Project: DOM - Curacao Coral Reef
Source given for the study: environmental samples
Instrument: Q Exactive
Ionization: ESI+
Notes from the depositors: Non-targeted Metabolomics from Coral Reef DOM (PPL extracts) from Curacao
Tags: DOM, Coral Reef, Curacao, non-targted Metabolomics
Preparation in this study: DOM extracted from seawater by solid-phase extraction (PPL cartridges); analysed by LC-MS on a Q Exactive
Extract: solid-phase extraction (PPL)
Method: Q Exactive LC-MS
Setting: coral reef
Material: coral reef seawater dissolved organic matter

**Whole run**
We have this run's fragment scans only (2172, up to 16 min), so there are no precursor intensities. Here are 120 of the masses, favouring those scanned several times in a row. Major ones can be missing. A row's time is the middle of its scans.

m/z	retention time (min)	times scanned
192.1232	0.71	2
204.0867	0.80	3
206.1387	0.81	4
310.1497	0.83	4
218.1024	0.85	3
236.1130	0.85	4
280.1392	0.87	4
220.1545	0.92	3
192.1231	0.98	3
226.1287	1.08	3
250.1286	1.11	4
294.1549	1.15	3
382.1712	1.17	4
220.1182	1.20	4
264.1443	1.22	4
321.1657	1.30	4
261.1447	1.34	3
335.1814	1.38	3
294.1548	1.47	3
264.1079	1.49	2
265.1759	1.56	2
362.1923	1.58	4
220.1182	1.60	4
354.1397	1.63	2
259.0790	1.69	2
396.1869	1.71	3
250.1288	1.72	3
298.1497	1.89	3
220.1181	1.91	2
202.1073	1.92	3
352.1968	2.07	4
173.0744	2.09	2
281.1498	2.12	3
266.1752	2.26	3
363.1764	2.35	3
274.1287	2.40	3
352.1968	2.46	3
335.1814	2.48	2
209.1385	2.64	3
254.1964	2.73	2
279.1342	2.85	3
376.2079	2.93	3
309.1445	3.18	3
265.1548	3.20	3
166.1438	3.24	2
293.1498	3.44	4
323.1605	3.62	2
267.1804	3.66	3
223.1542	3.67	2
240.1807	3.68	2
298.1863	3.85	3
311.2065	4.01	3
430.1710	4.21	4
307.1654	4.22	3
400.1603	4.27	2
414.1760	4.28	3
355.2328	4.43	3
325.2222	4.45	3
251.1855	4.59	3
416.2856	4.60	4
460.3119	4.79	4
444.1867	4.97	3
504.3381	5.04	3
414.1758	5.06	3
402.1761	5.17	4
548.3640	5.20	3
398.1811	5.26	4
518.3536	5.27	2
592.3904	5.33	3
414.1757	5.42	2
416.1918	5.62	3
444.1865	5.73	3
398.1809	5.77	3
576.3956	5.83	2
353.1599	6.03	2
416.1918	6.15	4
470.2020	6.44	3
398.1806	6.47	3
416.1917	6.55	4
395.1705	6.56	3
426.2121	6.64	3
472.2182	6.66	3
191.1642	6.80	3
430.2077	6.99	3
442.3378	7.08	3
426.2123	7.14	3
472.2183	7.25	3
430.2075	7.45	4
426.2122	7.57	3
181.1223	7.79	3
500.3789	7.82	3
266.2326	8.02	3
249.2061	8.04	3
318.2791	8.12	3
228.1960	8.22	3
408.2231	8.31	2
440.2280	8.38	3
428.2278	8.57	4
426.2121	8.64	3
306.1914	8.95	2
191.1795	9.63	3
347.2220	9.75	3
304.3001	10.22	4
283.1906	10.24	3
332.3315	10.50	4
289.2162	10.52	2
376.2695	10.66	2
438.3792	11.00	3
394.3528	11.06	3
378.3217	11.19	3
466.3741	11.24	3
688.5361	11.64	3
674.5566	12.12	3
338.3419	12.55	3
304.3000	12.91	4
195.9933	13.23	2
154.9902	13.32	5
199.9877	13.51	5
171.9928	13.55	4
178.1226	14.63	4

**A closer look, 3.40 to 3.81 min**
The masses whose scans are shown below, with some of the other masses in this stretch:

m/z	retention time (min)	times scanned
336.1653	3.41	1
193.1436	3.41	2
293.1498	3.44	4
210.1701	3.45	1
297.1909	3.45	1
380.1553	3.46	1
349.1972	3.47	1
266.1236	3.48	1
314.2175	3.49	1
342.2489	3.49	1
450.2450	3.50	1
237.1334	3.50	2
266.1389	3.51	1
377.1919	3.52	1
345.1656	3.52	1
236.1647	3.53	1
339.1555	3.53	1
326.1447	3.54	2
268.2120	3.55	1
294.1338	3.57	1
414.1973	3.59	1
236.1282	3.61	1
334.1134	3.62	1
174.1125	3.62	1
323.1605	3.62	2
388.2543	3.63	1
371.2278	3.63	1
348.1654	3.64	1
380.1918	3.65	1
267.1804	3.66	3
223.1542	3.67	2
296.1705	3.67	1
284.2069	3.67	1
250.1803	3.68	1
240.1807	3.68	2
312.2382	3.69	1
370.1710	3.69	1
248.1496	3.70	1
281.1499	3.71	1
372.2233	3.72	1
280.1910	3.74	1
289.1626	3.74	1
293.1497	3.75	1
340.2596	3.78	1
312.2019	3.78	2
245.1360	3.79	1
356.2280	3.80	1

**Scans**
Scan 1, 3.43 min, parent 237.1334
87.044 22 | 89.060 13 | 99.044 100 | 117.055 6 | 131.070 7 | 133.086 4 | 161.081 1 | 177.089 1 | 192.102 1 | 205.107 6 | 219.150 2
Ion C10H21O6+, likely [M+H]+ of C10H20O6; structure open. Confidence 0.99.
Chance of each structure for C10H20O6 [M+H]+:
- methyl 3-[2-[2-(2-hydroxyethoxy)ethoxy]ethoxy]propanoate, COC(=O)CCOCCOCCOCCO (0.07)
- COCCOC(=O)CCOCCOCCO (in silico) (0.04)
- none of these (0.89)
Annotated peaks:
- 87.044: C4H7O2+
- 89.060: C4H9O2+
- 99.044: C5H7O2+
- 117.055: C5H9O3+
- 131.070: C6H11O3+
- 205.107: C9H17O5+ loss of CH4O

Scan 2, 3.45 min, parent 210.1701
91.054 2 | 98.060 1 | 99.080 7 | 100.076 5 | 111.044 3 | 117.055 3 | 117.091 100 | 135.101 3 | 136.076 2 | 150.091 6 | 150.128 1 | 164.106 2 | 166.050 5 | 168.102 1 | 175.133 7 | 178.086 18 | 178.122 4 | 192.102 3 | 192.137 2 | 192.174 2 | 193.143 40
Ion C9H24NO4+, likely [M+NH4]+ of C9H20O4; structure open. Confidence 0.96. Likely class: Organooxygen compounds.
Chance of each structure for C9H20O4 [M+NH4]+:
- 1-[2-(2-hydroxypropoxy)propoxy]propan-2-ol, CC(O)COCC(C)OCC(C)O (0.12)
- 3-[3-(3-hydroxypropoxy)propoxy]propan-1-ol, OCCCOCCCOCCCO (0.08)
- none of these (0.80)
Annotated peaks:
- 99.080: C6H11O+
- 117.091: C6H13O2+
- 175.133: C9H19O3+ loss of H2O + NH3
- 193.143: C9H21O4+ loss of NH3

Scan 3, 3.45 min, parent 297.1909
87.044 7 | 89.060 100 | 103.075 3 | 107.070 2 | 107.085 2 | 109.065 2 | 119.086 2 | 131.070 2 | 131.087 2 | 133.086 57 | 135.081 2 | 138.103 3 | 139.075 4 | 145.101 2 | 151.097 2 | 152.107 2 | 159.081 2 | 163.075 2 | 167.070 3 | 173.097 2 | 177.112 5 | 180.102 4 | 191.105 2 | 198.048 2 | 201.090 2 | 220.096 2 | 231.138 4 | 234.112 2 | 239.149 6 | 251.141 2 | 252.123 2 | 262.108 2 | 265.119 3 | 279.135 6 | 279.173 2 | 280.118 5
Ion formula C13H29O7+; adduct and structure open. Confidence 1.00. Likely class: Organooxygen compounds.
Annotated peaks:
- 87.044: C4H7O2+
- 89.060: C4H9O2+
- 133.086: C6H13O3+
- 177.112: C8H17O4+
- 239.149: C10H23O6+ loss of C3H6O

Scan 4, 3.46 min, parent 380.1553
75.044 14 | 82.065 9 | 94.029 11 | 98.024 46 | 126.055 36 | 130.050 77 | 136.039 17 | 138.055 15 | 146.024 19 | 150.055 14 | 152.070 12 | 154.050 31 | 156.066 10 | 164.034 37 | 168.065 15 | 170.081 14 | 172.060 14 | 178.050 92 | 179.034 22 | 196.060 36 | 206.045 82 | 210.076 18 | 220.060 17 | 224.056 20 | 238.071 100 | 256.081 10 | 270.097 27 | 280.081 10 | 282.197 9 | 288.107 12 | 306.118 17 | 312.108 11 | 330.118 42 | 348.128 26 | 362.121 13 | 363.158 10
Losses from the precursor: CH4O to 348.128. Low-mass fragments fit 172.060 C7H10NO4+, 170.081 C8H12NO3+, 168.065 C8H10NO3+, 156.066 C7H10NO3+, 154.050 C7H8NO3+, 152.070 C8H10NO2+, 138.055 C7H8NO2+, 130.050 C5H8NO3+, 126.055 C6H8NO2+, 98.024 C4H4NO2+, 94.029 C5H4NO+, 82.065 C5H8N+, 75.044 C3H7O2+. Formula: undetermined. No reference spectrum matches.

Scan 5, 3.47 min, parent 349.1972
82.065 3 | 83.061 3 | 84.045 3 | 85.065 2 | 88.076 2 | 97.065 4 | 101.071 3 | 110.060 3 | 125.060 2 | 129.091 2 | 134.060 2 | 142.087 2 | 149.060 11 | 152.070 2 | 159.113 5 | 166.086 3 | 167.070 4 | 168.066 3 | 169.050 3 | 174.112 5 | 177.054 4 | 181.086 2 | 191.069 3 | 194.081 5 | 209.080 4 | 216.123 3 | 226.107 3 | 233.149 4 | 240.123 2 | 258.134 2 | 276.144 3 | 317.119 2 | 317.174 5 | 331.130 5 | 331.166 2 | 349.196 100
Losses from the precursor: C3H9NO2 to 258.134. Low-mass fragments fit 174.112 C8H16NO3+, 169.050 C8H9O4+, 167.070 C9H11O3+, 159.113 C7H15N2O2+, 142.087 C7H12NO2+, 129.091 C7H13O2+, 125.060 C7H9O2+, 110.060 C6H8NO+, 101.071 C4H9N2O+, 97.065 C6H9O+, 88.076 C4H10NO+, 85.065 C5H9O+, 84.045 C4H6NO+, 83.061 C4H7N2+, 82.065 C5H8N+. Often a marker: 84.045 (glutamate or glutamine fragment); isomers are possible. Formula: undetermined. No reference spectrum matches.

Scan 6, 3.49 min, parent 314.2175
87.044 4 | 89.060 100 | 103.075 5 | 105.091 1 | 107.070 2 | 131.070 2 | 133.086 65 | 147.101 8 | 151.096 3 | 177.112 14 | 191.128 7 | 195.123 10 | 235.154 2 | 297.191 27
Ion C13H32NO7+, likely [M+NH4]+ of C13H28O7; structure open. Confidence 1.00. Likely class: Organooxygen compounds.
Annotated peaks:
- 89.060: C4H9O2+
- 103.075: C5H11O2+
- 133.086: C6H13O3+
- 147.101: C7H15O3+
- 195.123: C8H19O5+
- 297.191: C13H29O7+ loss of NH3

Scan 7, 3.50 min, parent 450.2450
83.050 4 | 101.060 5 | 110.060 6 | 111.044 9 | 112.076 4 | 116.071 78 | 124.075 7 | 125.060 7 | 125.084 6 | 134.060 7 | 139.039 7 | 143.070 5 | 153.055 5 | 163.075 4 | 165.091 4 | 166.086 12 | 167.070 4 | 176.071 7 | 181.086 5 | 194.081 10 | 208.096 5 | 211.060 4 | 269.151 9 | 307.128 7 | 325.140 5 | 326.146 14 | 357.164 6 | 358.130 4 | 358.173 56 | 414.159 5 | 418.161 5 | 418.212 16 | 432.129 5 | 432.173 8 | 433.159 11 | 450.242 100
Low-mass fragments fit 153.055 C8H9O3+, 143.070 C7H11O3+, 139.039 C7H7O3+, 125.060 C7H9O2+, 124.075 C7H10NO+, 116.071 C5H10NO2+, 112.076 C6H10NO+, 111.044 C6H7O2+, 110.060 C6H8NO+, 101.060 C5H9O2+, 83.050 C5H7O+. Formula: undetermined. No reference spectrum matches.

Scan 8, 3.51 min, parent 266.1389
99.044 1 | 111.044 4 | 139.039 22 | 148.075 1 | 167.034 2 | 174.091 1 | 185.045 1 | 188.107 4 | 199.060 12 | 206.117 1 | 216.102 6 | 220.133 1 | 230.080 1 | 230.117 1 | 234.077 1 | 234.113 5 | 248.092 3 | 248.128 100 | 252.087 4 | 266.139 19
Ion formula C14H20NO4+; adduct and structure open. Confidence 1.00.
Annotated peaks:
- 139.039: C7H7O3+
- 216.102: C13H14NO2+
- 234.113: C13H16NO3+ loss of CH4O
- 248.128: C14H18NO3+ loss of H2O
- 266.139: precursor

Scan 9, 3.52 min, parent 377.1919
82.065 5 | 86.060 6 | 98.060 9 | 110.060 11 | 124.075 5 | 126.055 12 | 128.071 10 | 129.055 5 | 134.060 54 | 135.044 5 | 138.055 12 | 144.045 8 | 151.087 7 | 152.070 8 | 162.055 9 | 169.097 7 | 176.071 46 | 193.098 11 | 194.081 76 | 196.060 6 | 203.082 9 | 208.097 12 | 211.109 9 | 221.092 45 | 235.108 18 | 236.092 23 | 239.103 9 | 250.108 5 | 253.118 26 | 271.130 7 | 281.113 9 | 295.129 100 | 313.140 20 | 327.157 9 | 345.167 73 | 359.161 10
Ion C16H29N2O8+, likely [M+H]+ of C16H28N2O8; structure open. Confidence 0.88.
Annotated peaks:
- 82.065: C5H8N+
- 86.060: C4H8NO+
- 98.060: C5H8NO+
- 110.060: C6H8NO+
- 124.075: C7H10NO+
- 126.055: C6H8NO2+
- 128.071: C6H10NO2+
- 129.055: C6H9O3+
- 134.060: C8H8NO+
- 135.044: C8H7O2+
- 138.055: C7H8NO2+
- 144.045: C9H6NO+
- 151.087: C8H11N2O+
- 152.070: C8H10NO2+
- 162.055: C9H8NO2+
- 169.097: C8H13N2O2+
- 176.071: C10H10NO2+
- 193.098: C10H13N2O2+
- 194.081: C10H12NO3+
- 196.060: C9H10NO4+
- 203.082: C11H11N2O2+
- 211.109: C10H15N2O3+
- 250.108: C13H16NO4+
- 281.113: C13H17N2O5+
- 295.129: C14H19N2O5+
- 313.140: C14H21N2O6+

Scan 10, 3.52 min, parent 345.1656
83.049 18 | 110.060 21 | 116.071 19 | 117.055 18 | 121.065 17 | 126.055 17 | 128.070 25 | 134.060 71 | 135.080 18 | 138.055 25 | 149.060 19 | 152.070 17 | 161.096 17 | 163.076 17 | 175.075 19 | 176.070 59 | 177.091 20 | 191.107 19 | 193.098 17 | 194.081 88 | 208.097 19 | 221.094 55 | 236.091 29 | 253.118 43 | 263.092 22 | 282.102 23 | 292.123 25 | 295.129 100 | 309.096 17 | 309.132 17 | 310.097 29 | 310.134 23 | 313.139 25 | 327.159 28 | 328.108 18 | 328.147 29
Losses from the precursor: CH4O to 313.139. Low-mass fragments fit 152.070 C8H10NO2+, 138.055 C7H8NO2+, 135.080 C9H11O+, 128.070 C6H10NO2+, 126.055 C6H8NO2+, 121.065 C8H9O+, 117.055 C5H9O3+, 116.071 C5H10NO2+, 110.060 C6H8NO+, 83.049 C5H7O+. Ranked ion formulas (unconfirmed): C15H25N2O7+, score 0.22. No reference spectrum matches.

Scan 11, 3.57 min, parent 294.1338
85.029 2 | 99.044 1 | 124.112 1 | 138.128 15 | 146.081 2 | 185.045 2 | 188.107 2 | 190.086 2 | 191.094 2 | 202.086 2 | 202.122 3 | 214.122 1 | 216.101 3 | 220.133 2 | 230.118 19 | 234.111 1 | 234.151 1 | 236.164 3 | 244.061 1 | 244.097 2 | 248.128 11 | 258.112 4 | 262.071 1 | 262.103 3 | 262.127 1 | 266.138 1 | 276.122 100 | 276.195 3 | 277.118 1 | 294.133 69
Ion formula C15H20NO5+; adduct and structure open. Confidence 1.00.
Annotated peaks:
- 138.128: C9H16N+
- 230.118: C14H16NO2+ loss of CH2O2 + H2O
- 248.128: C14H18NO3+ loss of CH2O2
- 276.122: C15H18NO4+ loss of H2O
- 294.133: precursor

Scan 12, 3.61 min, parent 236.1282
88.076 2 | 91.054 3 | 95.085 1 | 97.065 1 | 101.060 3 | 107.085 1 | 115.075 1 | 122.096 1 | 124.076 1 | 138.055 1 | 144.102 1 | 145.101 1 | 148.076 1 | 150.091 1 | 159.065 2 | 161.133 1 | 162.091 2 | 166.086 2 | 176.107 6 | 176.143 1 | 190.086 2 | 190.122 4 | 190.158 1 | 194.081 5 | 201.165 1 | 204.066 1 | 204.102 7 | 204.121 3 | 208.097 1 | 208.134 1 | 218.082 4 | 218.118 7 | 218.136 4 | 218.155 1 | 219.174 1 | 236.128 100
Ion formula C13H18NO3+; adduct and structure open. Confidence 0.99.
Annotated peaks:
- 88.076: C4H10NO+
- 91.054: C7H7+
- 95.085: C7H11+
- 97.065: C6H9O+
- 101.060: C5H9O2+
- 107.085: C8H11+
- 115.075: C6H11O2+
- 122.096: C8H12N+
- 124.076: C7H10NO+
- 138.055: C7H8NO2+ loss of C6H10O
- 144.102: C7H14NO2+ loss of C6H4O
- 145.101: C11H13+ loss of C2H5NO3
- 148.076: C9H10NO+ loss of C4H8O2
- 150.091: C9H12NO+ loss of C4H6O2
- 161.133: C12H17+ loss of CHNO3
- 162.091: C10H12NO+ loss of C3H6O2
- 166.086: C9H12NO2+ loss of C4H6O
- 176.107: C11H14NO+ loss of C2H4O2
- 190.086: C11H12NO2+ loss of C2H6O
- 190.122: C12H16NO+ loss of CH2O2
- 194.081: C10H12NO3+ loss of C3H6
- 204.102: C12H14NO2+ loss of CH4O
- 208.097: C11H14NO3+ loss of C2H4
- 208.134: C12H18NO2+ loss of CO
- 218.118: C13H16NO2+ loss of H2O
- 236.128: precursor

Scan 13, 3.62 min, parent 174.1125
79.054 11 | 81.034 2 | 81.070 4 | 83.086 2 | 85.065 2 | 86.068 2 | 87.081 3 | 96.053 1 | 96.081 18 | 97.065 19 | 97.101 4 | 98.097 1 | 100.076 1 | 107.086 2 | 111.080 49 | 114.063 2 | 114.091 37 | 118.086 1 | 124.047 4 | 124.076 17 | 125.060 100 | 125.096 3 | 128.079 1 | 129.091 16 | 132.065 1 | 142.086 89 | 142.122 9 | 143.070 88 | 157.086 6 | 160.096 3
Ion C8H16NO3+, likely [M+H]+ of C8H15NO3; structure open. Confidence 0.90.
Annotated peaks:
- 79.054: C6H7+
- 96.081: C6H10N+ loss of C2H6O3
- 97.065: C6H9O+ loss of C2H7NO2
- 111.080: C7H11O+ loss of CH5NO2
- 114.091: C6H12NO+ loss of C2H4O2
- 124.076: C7H10NO+
- 125.060: C7H9O2+
- 129.091: C7H13O2+ loss of CH3NO
- 142.086: C7H12NO2+ loss of CH4O
- 143.070: C7H11O3+ loss of CH5N
- 157.086: C8H13O3+ loss of NH3

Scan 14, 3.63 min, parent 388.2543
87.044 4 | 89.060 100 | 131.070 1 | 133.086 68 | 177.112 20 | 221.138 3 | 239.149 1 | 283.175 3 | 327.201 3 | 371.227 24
[M+NH4]+ of C16H34O9: Octaethylene glycol, OCCOCCOCCOCCOCCOCCOCCOCCO. Confidence 0.91. Likely class: Organooxygen compounds.
Chance of each structure for C16H34O9 [M+NH4]+:
- Octaethylene glycol, OCCOCCOCCOCCOCCOCCOCCOCCO (0.91)
- none of these (0.09)
Annotated peaks:
- 87.044: C4H7O2+
- 89.060: C4H9O2+
- 133.086: C6H13O3+
- 177.112: C8H17O4+
- 371.227: C16H35O9+ loss of NH3

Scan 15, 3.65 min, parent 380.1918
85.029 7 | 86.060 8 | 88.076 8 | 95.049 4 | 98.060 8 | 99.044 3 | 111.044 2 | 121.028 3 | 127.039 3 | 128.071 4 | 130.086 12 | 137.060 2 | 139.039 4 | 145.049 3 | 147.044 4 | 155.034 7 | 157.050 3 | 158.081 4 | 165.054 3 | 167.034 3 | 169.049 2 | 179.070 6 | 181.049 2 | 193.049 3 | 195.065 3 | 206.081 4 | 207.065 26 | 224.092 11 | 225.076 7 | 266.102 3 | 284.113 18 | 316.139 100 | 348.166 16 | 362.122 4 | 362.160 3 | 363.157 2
Ion C16H30NO9+, likely [M+H]+ of C16H29NO9; structure open. Confidence 0.87.
Annotated peaks:
- 85.029: C4H5O2+
- 86.060: C4H8NO+
- 88.076: C4H10NO+
- 98.060: C5H8NO+
- 128.071: C6H10NO2+
- 130.086: C6H12NO2+
- 155.034: C7H7O4+
- 179.070: C10H11O3+
- 207.065: C11H11O4+
- 284.113: C13H18NO6+
- 316.139: C14H22NO7+
- 348.166: C15H26NO8+ loss of CH4O

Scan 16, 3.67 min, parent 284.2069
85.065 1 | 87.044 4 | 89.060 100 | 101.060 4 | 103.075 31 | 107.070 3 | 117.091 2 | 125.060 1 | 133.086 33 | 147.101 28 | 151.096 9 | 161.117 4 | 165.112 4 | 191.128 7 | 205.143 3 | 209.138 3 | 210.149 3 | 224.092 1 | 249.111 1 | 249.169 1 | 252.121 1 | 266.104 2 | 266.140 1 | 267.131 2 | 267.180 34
Ion C12H30NO6+, likely [M+NH4]+ of C12H26O6; structure open. Confidence 0.97. Likely class: Organooxygen compounds.
Chance of each structure for C12H26O6 [M+NH4]+:
- CC(CO)OCC(C)OCCOCCOCCO (in silico) (0.05)
- CC(O)COC(C)COCCOCCOCCO (in silico) (0.05)
- COCCOCCOCCOCCOC(C)CO (0.03)
- none of these (0.87)
Annotated peaks:
- 87.044: C4H7O2+
- 89.060: C4H9O2+
- 101.060: C5H9O2+
- 103.075: C5H11O2+
- 133.086: C6H13O3+
- 147.101: C7H15O3+
- 151.096: C6H15O4+
- 191.128: C9H19O4+
- 267.180: C12H27O6+ loss of NH3

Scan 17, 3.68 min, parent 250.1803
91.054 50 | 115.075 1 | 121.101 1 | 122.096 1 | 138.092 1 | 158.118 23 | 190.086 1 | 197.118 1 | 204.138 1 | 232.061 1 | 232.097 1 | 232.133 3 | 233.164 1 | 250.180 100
Ion C15H24NO2+, likely [M]+ of C15H24NO2; structure open. Confidence 0.91.
Chance of each structure:
- C[N+](C)(CCCCCC(=O)O)Cc1ccccc1 as [M]+ (in silico) (0.21)
- 8-(benzylamino)octanoic acid, O=C(O)CCCCCCCNCc1ccccc1 as [M+H]+ (0.03)
- none of these (0.76)
Annotated peaks:
- 91.054: C7H7+
- 158.118: C8H16NO2+ loss of C7H8
- 250.180: precursor

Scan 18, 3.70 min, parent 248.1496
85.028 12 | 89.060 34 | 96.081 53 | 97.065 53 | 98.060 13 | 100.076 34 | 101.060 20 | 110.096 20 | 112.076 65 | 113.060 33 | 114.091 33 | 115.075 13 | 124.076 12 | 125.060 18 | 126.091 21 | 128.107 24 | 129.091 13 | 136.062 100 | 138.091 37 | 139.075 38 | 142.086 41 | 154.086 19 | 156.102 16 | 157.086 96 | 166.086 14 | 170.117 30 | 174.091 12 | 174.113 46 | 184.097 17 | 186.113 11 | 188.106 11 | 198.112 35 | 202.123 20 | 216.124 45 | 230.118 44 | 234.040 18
Ion C11H22NO5+, likely [M+H]+ of C11H21NO5; structure open. Confidence 0.93.
Annotated peaks:
- 85.028: C4H5O2+
- 89.060: C4H9O2+
- 96.081: C6H10N+
- 97.065: C6H9O+
- 98.060: C5H8NO+
- 100.076: C5H10NO+
- 101.060: C5H9O2+
- 110.096: C7H12N+
- 112.076: C6H10NO+
- 113.060: C6H9O2+
- 114.091: C6H12NO+
- 115.075: C6H11O2+
- 124.076: C7H10NO+
- 125.060: C7H9O2+
- 126.091: C7H12NO+
- 128.107: C7H14NO+
- 129.091: C7H13O2+
- 138.091: C8H12NO+
- 139.075: C8H11O2+
- 142.086: C7H12NO2+
- 154.086: C8H12NO2+
- 156.102: C8H14NO2+ loss of C3H8O3
- 157.086: C8H13O3+ loss of C3H9NO2
- 166.086: C9H12NO2+
- 170.117: C9H16NO2+ loss of C2H6O3
- 174.113: C8H16NO3+ loss of C3H6O2
- 184.097: C9H14NO3+
- 186.113: C9H16NO3+ loss of C2H6O2
- 198.112: C10H16NO3+
- 216.124: C10H18NO4+ loss of CH4O

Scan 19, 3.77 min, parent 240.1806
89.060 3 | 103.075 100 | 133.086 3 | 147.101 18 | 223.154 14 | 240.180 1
[M+NH4]+ of C10H22O5: Tetraglyme, COCCOCCOCCOCCOC. Confidence 0.97. Likely class: Organooxygen compounds.
Chance of each structure for C10H22O5 [M+NH4]+:
- Tetraglyme, COCCOCCOCCOCCOC (0.97)
- none of these (0.03)
Annotated peaks:
- 103.075: C5H11O2+
- 147.101: C7H15O3+
- 223.154: C10H23O5+ loss of NH3
- 240.180: precursor

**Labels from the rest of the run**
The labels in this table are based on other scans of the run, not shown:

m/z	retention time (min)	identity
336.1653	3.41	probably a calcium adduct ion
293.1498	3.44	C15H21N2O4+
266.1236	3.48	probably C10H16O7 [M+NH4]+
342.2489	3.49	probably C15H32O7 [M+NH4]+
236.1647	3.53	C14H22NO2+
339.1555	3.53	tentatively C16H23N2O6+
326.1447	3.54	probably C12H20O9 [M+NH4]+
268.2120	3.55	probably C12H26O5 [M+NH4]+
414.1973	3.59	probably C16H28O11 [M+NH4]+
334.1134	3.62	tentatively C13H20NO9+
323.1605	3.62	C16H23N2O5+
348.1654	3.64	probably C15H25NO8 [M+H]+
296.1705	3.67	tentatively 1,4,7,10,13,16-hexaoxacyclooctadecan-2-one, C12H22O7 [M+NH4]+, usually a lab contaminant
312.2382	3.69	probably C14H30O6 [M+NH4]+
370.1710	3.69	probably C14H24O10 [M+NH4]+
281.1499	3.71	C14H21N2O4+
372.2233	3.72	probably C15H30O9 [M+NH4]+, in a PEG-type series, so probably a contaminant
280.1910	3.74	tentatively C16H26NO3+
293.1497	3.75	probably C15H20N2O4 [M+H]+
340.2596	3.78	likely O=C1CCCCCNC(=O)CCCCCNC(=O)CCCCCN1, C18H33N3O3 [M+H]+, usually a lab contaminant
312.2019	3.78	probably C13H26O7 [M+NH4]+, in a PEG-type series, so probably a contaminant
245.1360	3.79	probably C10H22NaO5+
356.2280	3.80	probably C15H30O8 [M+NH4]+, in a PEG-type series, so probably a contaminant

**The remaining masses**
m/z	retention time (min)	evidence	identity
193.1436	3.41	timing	probably [M+H]+ of the molecule that gives 210.1701 (C9H20O4)
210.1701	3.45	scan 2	probably C9H20O4 [M+NH4]+
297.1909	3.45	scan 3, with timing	probably [M+H]+ of the molecule that gives 314.2175 (C13H28O7), in a PEG-type series, so probably a contaminant
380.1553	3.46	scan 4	unknown
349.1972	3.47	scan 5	unknown
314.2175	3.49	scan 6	probably C13H28O7 [M+NH4]+, in a PEG-type series, so probably a contaminant
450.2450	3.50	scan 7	unknown
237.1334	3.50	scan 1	probably C10H20O6 [M+H]+
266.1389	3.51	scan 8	C14H20NO4+
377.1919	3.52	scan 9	probably C16H28N2O8 [M+H]+
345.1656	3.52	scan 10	unknown
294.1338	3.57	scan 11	C15H20NO5+
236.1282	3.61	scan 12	C13H18NO3+
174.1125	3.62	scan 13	probably C8H15NO3 [M+H]+
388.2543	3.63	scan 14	Octaethylene glycol, C16H34O9 [M+NH4]+, usually a lab contaminant
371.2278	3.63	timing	probably [M+H]+ of the molecule that gives 388.2543 (Octaethylene glycol), usually a lab contaminant
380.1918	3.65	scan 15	probably C16H29NO9 [M+H]+
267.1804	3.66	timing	probably [M+H]+ of the molecule that gives 284.2069 (C12H26O6), in a PEG-type series, so probably a contaminant
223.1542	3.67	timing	probably [M+H]+ of the molecule that gives 240.1807 (Tetraglyme), usually a lab contaminant
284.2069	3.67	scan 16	probably C12H26O6 [M+NH4]+, in a PEG-type series, so probably a contaminant
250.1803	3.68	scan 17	probably C15H24NO2 [M]+
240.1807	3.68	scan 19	Tetraglyme, C10H22O5 [M+NH4]+, usually a lab contaminant
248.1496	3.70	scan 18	probably C11H21NO5 [M+H]+
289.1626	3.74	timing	probably [M+Na]+ of the molecule that gives 284.2069 (C12H26O6), in a PEG-type series, so probably a contaminant

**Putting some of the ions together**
- At 3.45 min, 2 masses probably come from one molecule, C9H20O4: 210.1701 [M+NH4]+ and 193.1436 [M+H]+.
- At 3.49 min, 2 masses probably come from one molecule, C13H28O7, in a PEG-type series, so probably a contaminant: 314.2175 [M+NH4]+ and 297.1909 [M+H]+.
- At 3.63 min, 2 masses probably come from one molecule, Octaethylene glycol (C16H34O9), usually a lab contaminant: 388.2543 [M+NH4]+ and 371.2278 [M+H]+.
- At 3.67 min, 3 masses probably come from one molecule, C12H26O6, in a PEG-type series, so probably a contaminant: 284.2069 [M+NH4]+, 267.1804 [M+H]+ and 289.1626 [M+Na]+.
- At 3.68 min, 2 masses probably come from one molecule, Tetraglyme (C10H22O5), usually a lab contaminant: 240.1807 [M+NH4]+ and 223.1542 [M+H]+.